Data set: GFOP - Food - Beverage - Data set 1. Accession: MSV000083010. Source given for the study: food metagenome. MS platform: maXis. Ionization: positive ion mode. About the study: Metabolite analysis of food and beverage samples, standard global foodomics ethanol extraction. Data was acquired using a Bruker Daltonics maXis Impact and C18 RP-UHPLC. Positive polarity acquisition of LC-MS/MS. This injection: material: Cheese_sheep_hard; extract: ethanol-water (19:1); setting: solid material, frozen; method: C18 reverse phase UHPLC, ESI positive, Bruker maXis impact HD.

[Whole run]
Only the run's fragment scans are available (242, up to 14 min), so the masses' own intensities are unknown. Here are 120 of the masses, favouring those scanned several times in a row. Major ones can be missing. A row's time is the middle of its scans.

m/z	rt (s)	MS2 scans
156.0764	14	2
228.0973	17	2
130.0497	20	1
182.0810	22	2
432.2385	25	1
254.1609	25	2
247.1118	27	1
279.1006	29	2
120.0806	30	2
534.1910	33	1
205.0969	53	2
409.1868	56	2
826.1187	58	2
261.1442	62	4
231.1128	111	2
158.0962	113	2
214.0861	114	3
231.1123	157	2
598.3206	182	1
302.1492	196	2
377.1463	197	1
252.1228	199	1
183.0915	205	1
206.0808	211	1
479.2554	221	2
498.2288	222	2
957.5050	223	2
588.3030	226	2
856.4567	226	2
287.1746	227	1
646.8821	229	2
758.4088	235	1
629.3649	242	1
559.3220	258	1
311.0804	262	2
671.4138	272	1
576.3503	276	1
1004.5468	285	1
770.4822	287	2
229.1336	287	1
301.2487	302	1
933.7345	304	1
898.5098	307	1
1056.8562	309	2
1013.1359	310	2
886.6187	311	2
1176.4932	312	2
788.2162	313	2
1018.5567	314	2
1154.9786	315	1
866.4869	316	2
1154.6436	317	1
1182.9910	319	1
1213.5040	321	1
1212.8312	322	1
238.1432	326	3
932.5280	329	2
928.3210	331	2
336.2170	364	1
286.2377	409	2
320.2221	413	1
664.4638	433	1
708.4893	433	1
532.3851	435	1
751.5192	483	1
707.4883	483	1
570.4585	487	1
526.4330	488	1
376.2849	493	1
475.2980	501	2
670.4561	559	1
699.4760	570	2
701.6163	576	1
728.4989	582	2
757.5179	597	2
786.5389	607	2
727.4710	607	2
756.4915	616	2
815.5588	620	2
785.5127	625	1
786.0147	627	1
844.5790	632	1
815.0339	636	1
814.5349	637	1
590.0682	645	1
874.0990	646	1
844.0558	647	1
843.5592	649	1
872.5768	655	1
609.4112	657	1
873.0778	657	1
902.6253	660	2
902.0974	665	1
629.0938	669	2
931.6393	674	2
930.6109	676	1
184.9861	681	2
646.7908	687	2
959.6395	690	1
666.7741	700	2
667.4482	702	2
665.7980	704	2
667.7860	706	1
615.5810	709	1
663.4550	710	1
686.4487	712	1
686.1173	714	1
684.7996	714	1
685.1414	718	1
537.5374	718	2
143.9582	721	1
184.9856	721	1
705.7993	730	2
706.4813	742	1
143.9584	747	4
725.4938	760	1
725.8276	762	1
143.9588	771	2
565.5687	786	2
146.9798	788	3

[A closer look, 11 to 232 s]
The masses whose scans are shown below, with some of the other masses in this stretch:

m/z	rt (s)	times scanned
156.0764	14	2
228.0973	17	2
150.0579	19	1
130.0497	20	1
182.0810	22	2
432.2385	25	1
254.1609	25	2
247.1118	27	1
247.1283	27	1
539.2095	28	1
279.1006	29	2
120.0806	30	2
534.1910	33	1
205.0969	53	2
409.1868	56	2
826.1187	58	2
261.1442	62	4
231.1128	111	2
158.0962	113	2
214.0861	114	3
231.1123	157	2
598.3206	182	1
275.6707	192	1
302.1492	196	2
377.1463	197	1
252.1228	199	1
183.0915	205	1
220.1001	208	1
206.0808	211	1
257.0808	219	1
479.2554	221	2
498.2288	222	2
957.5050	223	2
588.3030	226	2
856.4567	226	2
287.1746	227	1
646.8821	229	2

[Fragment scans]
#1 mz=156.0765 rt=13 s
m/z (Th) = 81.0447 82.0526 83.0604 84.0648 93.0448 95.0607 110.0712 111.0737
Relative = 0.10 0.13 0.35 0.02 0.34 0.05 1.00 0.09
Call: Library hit: histidine; C6H9N3O2; [M+H]+; NC(Cc1cnc[nH]1)C(=O)O.
Peak formulas, by exact mass:
m/z 110.0712 C5H8N3+ histidine immonium
m/z 95.0607 C5H7N2+
m/z 93.0448 C5H5N2+
m/z 83.0604 C4H7N2+ (*Cc1cnc[nH]1)
m/z 81.0447 C4H5N2+ (*Cc1cnc[nH]1)

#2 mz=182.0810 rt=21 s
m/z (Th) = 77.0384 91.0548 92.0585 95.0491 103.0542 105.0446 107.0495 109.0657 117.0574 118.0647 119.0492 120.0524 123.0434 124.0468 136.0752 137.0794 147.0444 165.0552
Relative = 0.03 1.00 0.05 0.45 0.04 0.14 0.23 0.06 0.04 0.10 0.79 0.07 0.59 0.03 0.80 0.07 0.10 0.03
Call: C9H11NO3, seen as [M+H]+. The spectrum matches Tyrosine, NC(Cc1ccc(O)cc1)C(=O)O (MSI level 2).
Peak formulas, by exact mass:
m/z 165.0552 C9H9O3+
m/z 147.0444 C9H7O2+
m/z 136.0752 C8H10NO+ tyrosine immonium
m/z 123.0434 C7H7O2+
m/z 119.0492 C8H7O+
m/z 118.0647 C8H8N+
m/z 107.0495 C7H7O+ hydroxybenzyl
m/z 103.0542 C8H7+
m/z 95.0491 C6H7O+ (*c1ccc(O)cc1)
m/z 91.0548 C7H7+ benzyl/tropylium
m/z 77.0384 C6H5+ phenyl

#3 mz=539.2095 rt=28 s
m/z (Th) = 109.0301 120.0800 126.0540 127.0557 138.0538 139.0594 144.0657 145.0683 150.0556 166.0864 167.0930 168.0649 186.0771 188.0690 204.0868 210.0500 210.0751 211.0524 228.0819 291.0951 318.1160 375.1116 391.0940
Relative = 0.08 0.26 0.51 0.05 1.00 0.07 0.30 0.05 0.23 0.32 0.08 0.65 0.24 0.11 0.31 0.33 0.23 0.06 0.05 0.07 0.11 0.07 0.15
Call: Ion formula probably C21H35N2O14+. Confidence 0.83.
Peak formulas, by exact mass:
m/z 375.1116 C12H23O13+
m/z 210.0751 C10H12NO4+
m/z 204.0868 C8H14NO5+
m/z 168.0649 C8H10NO3+
m/z 166.0864 C9H12NO2+
m/z 150.0556 C8H8NO2+
m/z 144.0657 C6H10NO3+
m/z 126.0540 C6H8NO2+
m/z 120.0800 C8H10N+
Ranked candidates for C21H34N2O14 [M+H]+:
(NAG)(DAM)-None, CC(=O)NC1C(OC2C(COC(C)=O)OC(O)C(NC(C)=O)C2OC(C)C(=O)O)OC(CO)C(O)C1O 0.14
(DAG)(NAM)-None, CC(=O)NC1C(OC2C(CO)OC(O)C(NC(C)=O)C2OC(C)C(=O)O)OC(COC(C)=O)C(O)C1O 0.05
not listed 0.81

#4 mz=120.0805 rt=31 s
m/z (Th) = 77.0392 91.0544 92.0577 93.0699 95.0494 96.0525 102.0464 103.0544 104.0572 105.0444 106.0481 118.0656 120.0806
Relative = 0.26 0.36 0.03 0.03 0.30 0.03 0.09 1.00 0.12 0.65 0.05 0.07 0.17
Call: The ion is C8H10N+. Possibly formed in the source. Confidence 1.00.
Peak formulas, by exact mass:
m/z 120.0806 precursor
m/z 103.0544 C8H7+
m/z 91.0544 C7H7+
m/z 77.0392 C6H5+

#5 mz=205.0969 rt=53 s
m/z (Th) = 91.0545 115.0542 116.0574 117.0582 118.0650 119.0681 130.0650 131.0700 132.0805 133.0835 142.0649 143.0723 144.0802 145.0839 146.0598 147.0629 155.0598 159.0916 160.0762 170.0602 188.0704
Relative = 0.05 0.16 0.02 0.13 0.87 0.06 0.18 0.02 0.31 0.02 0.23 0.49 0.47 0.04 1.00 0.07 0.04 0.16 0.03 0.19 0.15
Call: C11H12N2O2, seen as [M+H]+. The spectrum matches Tryptophan, NC(Cc1c[nH]c2ccccc12)C(=O)O (MSI level 2).
Peak formulas, by exact mass:
m/z 188.0704 C11H10NO2+
m/z 170.0602 C11H8NO+
m/z 159.0916 C10H11N2+ tryptophan immonium
m/z 146.0598 C9H8NO+
m/z 144.0802 C10H10N+
m/z 143.0723 C10H9N+•
m/z 142.0649 C10H8N+
m/z 132.0805 C9H10N+ (*Cc1c[nH]c2ccccc12)
m/z 130.0650 C9H8N+ indolylmethyl (quinolinium)
m/z 118.0650 C8H8N+ (*c1c[nH]c2ccccc12)
m/z 115.0542 C9H7+
m/z 91.0545 C7H7+

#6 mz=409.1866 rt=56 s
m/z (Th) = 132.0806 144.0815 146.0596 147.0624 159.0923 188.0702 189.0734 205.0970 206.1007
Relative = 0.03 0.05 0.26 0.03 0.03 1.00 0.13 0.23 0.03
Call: Elutes with scan 5, and the two masses fit one molecule, C11H12N2O2, as [M+H]+ there and [2M+H]+ here. The ion is then C22H25N4O4+.
Peak formulas, by exact mass:
m/z 205.0970 C11H13N2O2+
m/z 188.0702 C11H10NO2+
m/z 146.0596 C9H8NO+
m/z 144.0815 C10H10N+

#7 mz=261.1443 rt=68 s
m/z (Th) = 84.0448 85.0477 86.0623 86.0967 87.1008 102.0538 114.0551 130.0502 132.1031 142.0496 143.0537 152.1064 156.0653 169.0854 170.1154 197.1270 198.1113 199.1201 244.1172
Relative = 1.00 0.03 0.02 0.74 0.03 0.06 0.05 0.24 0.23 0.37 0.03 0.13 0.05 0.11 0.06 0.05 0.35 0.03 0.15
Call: Putatively gamma-Glutamylleucine (C11H20N2O5, [M+H]+): CC(C)CC(NC(=O)CCC(N)C(=O)O)C(=O)O A positional isomer or stereoisomer could give the same spectrum.
Peak formulas, by exact mass:
m/z 198.1113 C10H16NO3+
m/z 152.1064 C9H14NO+
m/z 142.0496 C6H8NO3+
m/z 130.0502 C5H8NO3+
m/z 114.0551 C5H8NO2+
m/z 86.0967 C5H12N+
m/z 84.0448 C4H6NO+

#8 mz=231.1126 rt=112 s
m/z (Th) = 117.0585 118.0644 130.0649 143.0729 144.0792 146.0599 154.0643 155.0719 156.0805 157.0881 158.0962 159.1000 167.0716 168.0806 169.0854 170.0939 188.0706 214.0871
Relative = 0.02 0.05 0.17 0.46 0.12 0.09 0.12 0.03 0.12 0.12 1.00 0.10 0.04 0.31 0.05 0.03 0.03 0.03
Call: [M+H]+ of Tetrahydroharman-3-carboxylic acid (C13H14N2O2); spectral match. CC1NC(C(=O)O)Cc2c1[nH]c1ccccc21.
Peak formulas, by exact mass:
m/z 188.0706 C11H10NO2+
m/z 168.0806 C12H10N+
m/z 158.0962 C11H12N+
m/z 157.0881 C11H11N+•
m/z 156.0805 C11H10N+
m/z 154.0643 C11H8N+
m/z 146.0599 C9H8NO+
m/z 143.0729 C10H9N+•
m/z 130.0649 C9H8N+ indolylmethyl (quinolinium)
m/z 118.0644 C8H8N+

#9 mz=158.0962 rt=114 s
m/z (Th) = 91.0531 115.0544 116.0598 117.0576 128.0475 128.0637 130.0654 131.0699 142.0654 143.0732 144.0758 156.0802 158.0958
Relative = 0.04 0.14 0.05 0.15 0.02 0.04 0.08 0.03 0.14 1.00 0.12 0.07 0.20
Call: The ion is C11H12N+. Possibly formed in the source. Confidence 1.00.
Peak formulas, by exact mass:
m/z 158.0958 precursor
m/z 143.0732 C10H9N+•
m/z 142.0654 C10H8N+
m/z 130.0654 C9H8N+
m/z 117.0576 C8H7N+•
m/z 115.0544 C9H7+

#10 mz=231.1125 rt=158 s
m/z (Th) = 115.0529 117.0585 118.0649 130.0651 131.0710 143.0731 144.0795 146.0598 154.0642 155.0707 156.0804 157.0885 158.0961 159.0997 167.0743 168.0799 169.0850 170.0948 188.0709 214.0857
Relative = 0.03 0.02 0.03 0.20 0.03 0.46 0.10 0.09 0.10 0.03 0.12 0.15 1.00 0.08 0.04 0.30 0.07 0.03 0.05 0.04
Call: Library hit: Tetrahydroharman-3-carboxylic acid; C13H14N2O2; [M+H]+; CC1NC(C(=O)O)Cc2c1[nH]c1ccccc21.
Peak formulas, by exact mass:
m/z 214.0857 C13H12NO2+
m/z 188.0709 C11H10NO2+
m/z 168.0799 C12H10N+
m/z 158.0961 C11H12N+
m/z 157.0885 C11H11N+•
m/z 156.0804 C11H10N+
m/z 154.0642 C11H8N+
m/z 146.0598 C9H8NO+
m/z 143.0731 C10H9N+•
m/z 130.0651 C9H8N+ indolylmethyl (quinolinium)
m/z 118.0649 C8H8N+

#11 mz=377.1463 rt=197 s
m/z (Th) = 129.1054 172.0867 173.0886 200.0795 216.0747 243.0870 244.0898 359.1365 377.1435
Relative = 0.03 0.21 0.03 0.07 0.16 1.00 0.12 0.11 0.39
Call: Putatively Riboflavin (C17H20N4O6, [M+H]+): c1(O)nc(=O)nc2n(CC(O)C(O)C(O)CO)c3cc(C)c(C)cc3nc1-2.
Peak formulas, by exact mass:
m/z 377.1435 precursor
m/z 216.0747 C8H12N2O5+•
m/z 172.0867 C10H10N3+

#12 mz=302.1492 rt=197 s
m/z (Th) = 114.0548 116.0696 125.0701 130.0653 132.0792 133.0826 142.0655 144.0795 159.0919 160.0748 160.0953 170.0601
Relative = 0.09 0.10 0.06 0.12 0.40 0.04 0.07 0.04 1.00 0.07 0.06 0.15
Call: [M+H]+ of C16H19N3O3; probably trp-pro, NC(Cc1c[nH]c2ccccc12)C(=O)N1CCCC1C(=O)O or a near isomer. Confidence 0.85.
Peak formulas, by exact mass:
m/z 170.0601 C11H8NO+
m/z 160.0748 C10H10NO+
m/z 159.0919 C10H11N2+
m/z 142.0655 C10H8N+
m/z 130.0653 C9H8N+
m/z 125.0701 C6H9N2O+
m/z 116.0696 C5H10NO2+
m/z 114.0548 C5H8NO2+

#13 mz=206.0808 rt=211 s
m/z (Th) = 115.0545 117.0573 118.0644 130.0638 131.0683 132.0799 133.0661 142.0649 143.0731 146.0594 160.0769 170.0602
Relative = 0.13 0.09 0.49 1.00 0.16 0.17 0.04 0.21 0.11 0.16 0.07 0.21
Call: Putatively Indolelactic acid (C11H11NO3, [M+H]+): O=C(O)C(O)Cc1c[nH]c2ccccc12.
Peak formulas, by exact mass:
m/z 170.0602 C11H8NO+
m/z 146.0594 C9H8NO+
m/z 143.0731 C10H9N+•
m/z 142.0649 C10H8N+
m/z 132.0799 C9H10N+ (*Cc1c[nH]c2ccccc12)
m/z 118.0644 C8H8N+ (*c1c[nH]c2ccccc12)
m/z 115.0545 C9H7+

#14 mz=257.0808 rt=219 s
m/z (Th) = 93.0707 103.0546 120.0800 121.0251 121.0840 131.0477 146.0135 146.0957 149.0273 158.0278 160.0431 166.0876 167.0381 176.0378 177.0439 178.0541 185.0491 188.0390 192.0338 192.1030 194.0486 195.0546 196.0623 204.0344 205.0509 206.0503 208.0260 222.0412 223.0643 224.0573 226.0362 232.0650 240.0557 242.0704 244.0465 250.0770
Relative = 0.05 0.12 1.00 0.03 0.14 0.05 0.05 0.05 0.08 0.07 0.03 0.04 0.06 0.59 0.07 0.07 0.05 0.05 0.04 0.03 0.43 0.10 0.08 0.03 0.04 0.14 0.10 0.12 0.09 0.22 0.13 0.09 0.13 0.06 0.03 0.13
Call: By mass alone: 120.0800 C8H10N+, 103.0546 C8H7+. No confident formula. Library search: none.

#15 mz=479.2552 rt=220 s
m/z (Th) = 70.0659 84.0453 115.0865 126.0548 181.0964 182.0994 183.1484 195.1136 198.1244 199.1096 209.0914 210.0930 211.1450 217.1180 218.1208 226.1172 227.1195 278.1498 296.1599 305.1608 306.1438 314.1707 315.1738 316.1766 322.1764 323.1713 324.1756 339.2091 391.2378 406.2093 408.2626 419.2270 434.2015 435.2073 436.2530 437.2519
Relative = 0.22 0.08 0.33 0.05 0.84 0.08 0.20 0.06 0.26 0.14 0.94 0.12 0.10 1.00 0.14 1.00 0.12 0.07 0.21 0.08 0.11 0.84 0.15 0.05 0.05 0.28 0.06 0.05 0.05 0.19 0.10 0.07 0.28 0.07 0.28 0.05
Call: By mass alone: 126.0548 C6H8NO2+, 115.0865 C5H11N2O+. No confident formula. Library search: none.

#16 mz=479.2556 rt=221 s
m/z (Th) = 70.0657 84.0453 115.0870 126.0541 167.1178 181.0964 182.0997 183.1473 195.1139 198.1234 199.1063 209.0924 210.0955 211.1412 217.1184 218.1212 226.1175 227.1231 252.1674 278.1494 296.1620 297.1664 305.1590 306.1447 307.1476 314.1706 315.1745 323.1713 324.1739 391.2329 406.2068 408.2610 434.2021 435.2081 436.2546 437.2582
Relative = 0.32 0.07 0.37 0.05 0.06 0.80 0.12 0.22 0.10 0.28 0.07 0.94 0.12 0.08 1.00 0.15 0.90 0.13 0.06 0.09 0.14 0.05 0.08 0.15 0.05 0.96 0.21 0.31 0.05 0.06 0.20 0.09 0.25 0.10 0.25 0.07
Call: By mass alone: 167.1178 C9H15N2O+, 115.0870 C5H11N2O+, 70.0657 C4H8N+. No confident formula. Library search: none.

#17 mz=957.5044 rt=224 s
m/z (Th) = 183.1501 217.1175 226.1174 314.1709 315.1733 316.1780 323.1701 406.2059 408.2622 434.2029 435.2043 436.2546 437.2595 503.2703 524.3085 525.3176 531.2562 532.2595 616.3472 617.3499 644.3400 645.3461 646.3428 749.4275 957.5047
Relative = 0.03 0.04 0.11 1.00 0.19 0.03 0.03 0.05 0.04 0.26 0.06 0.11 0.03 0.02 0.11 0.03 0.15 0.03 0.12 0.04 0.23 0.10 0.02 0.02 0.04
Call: Ion C45H69N10O13+, likely [M+H]+ of C45H68N10O13; structure open. Confidence 0.74.
Peak formulas, by exact mass:
m/z 957.5047 precursor
m/z 406.2059 C18H32NO9+
m/z 217.1175 C9H17N2O4+

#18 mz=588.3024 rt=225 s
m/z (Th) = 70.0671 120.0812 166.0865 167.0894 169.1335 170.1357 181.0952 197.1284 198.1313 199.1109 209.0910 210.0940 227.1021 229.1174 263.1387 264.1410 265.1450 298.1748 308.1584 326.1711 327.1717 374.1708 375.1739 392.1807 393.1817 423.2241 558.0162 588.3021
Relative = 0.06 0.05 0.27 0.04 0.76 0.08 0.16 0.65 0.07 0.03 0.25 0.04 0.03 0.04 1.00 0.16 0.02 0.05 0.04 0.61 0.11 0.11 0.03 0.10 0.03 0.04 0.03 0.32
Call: [M+H]+ of C29H41N5O8; probably CC(C)C(NC(=O)C1CCCN1)C(=O)NC(CCC(=O)O)C(=O)N1CCCC1C(=O)NC(Cc1ccccc1)C(=O)O or a near isomer. Confidence 0.80.
Peak formulas, by exact mass:
m/z 588.3021 precursor
m/z 423.2241 C20H31N4O6+
m/z 392.1807 C19H26N3O6+
m/z 374.1708 C19H24N3O5+
m/z 326.1711 C15H24N3O5+
m/z 298.1748 C14H24N3O4+
m/z 263.1387 C14H19N2O3+
m/z 209.0910 C10H13N2O3+
m/z 197.1284 C10H17N2O2+
m/z 181.0952 C7H11N5O+•
m/z 169.1335 C9H17N2O+
m/z 166.0865 C9H12NO2+
m/z 120.0812 C8H10N+

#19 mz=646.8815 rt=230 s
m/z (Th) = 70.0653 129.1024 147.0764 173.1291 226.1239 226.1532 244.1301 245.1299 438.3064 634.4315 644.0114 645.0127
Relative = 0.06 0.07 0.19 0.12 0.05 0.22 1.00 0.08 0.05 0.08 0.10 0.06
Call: By mass alone: 147.0764 C5H11N2O3+, 129.1024 C6H13N2O+, 70.0653 C4H8N+. No confident formula. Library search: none.

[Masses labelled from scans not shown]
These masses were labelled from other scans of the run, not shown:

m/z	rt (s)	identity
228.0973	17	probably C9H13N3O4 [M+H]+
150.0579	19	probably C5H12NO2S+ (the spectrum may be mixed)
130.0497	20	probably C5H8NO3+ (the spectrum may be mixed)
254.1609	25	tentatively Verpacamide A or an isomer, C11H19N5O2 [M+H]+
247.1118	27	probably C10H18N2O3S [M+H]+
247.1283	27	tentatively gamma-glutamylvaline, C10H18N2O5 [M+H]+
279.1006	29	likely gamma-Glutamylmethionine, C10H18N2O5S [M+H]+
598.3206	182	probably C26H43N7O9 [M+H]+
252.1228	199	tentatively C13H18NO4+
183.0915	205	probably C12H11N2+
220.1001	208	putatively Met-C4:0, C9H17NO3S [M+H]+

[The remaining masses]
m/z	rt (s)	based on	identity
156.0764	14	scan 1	putatively histidine, C6H9N3O2 [M+H]+
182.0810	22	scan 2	putatively Tyrosine, C9H11NO3 [M+H]+
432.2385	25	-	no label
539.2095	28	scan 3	tentatively C21H35N2O14+
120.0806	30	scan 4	C8H10N+
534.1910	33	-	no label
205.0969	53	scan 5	putatively Tryptophan, C11H12N2O2 [M+H]+
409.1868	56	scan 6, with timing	probably [2M+H]+ of the molecule that gives 205.0969 (putatively Tryptophan)
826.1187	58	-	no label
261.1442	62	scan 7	putatively gamma-Glutamylleucine or an isomer, C11H20N2O5 [M+H]+
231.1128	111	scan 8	putatively Tetrahydroharman-3-carboxylic acid, C13H14N2O2 [M+H]+
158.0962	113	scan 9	C11H12N+
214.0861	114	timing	probably [M+H-NH3]+ of the molecule that gives 231.1128 (putatively Tetrahydroharman-3-carboxylic acid)
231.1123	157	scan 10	putatively Tetrahydroharman-3-carboxylic acid, C13H14N2O2 [M+H]+
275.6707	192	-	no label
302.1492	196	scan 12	likely trp-pro or an isomer, C16H19N3O3 [M+H]+
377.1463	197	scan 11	putatively Riboflavin, C17H20N4O6 [M+H]+
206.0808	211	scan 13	putatively Indolelactic acid, C11H11NO3 [M+H]+
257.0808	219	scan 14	no label
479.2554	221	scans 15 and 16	no label
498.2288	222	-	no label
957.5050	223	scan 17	probably C45H68N10O13 [M+H]+
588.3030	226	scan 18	likely CC(C)C(NC(=O)C1CCCN1)C(=O)NC(CCC(=O)O)C(=O)N1CCCC1C(=O)NC(Cc1ccccc1)C(=O)O or an isomer, C29H41N5O8 [M+H]+
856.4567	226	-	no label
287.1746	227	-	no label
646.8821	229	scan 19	no label

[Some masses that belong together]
- At 53 s, 2 masses probably come from one molecule, putatively Tryptophan (C11H12N2O2): 205.0969 [M+H]+ and 409.1868 [2M+H]+.
- At 111 s, 2 masses probably come from one molecule, putatively Tetrahydroharman-3-carboxylic acid (C13H14N2O2): 231.1128 [M+H]+ and 214.0861 [M+H-NH3]+.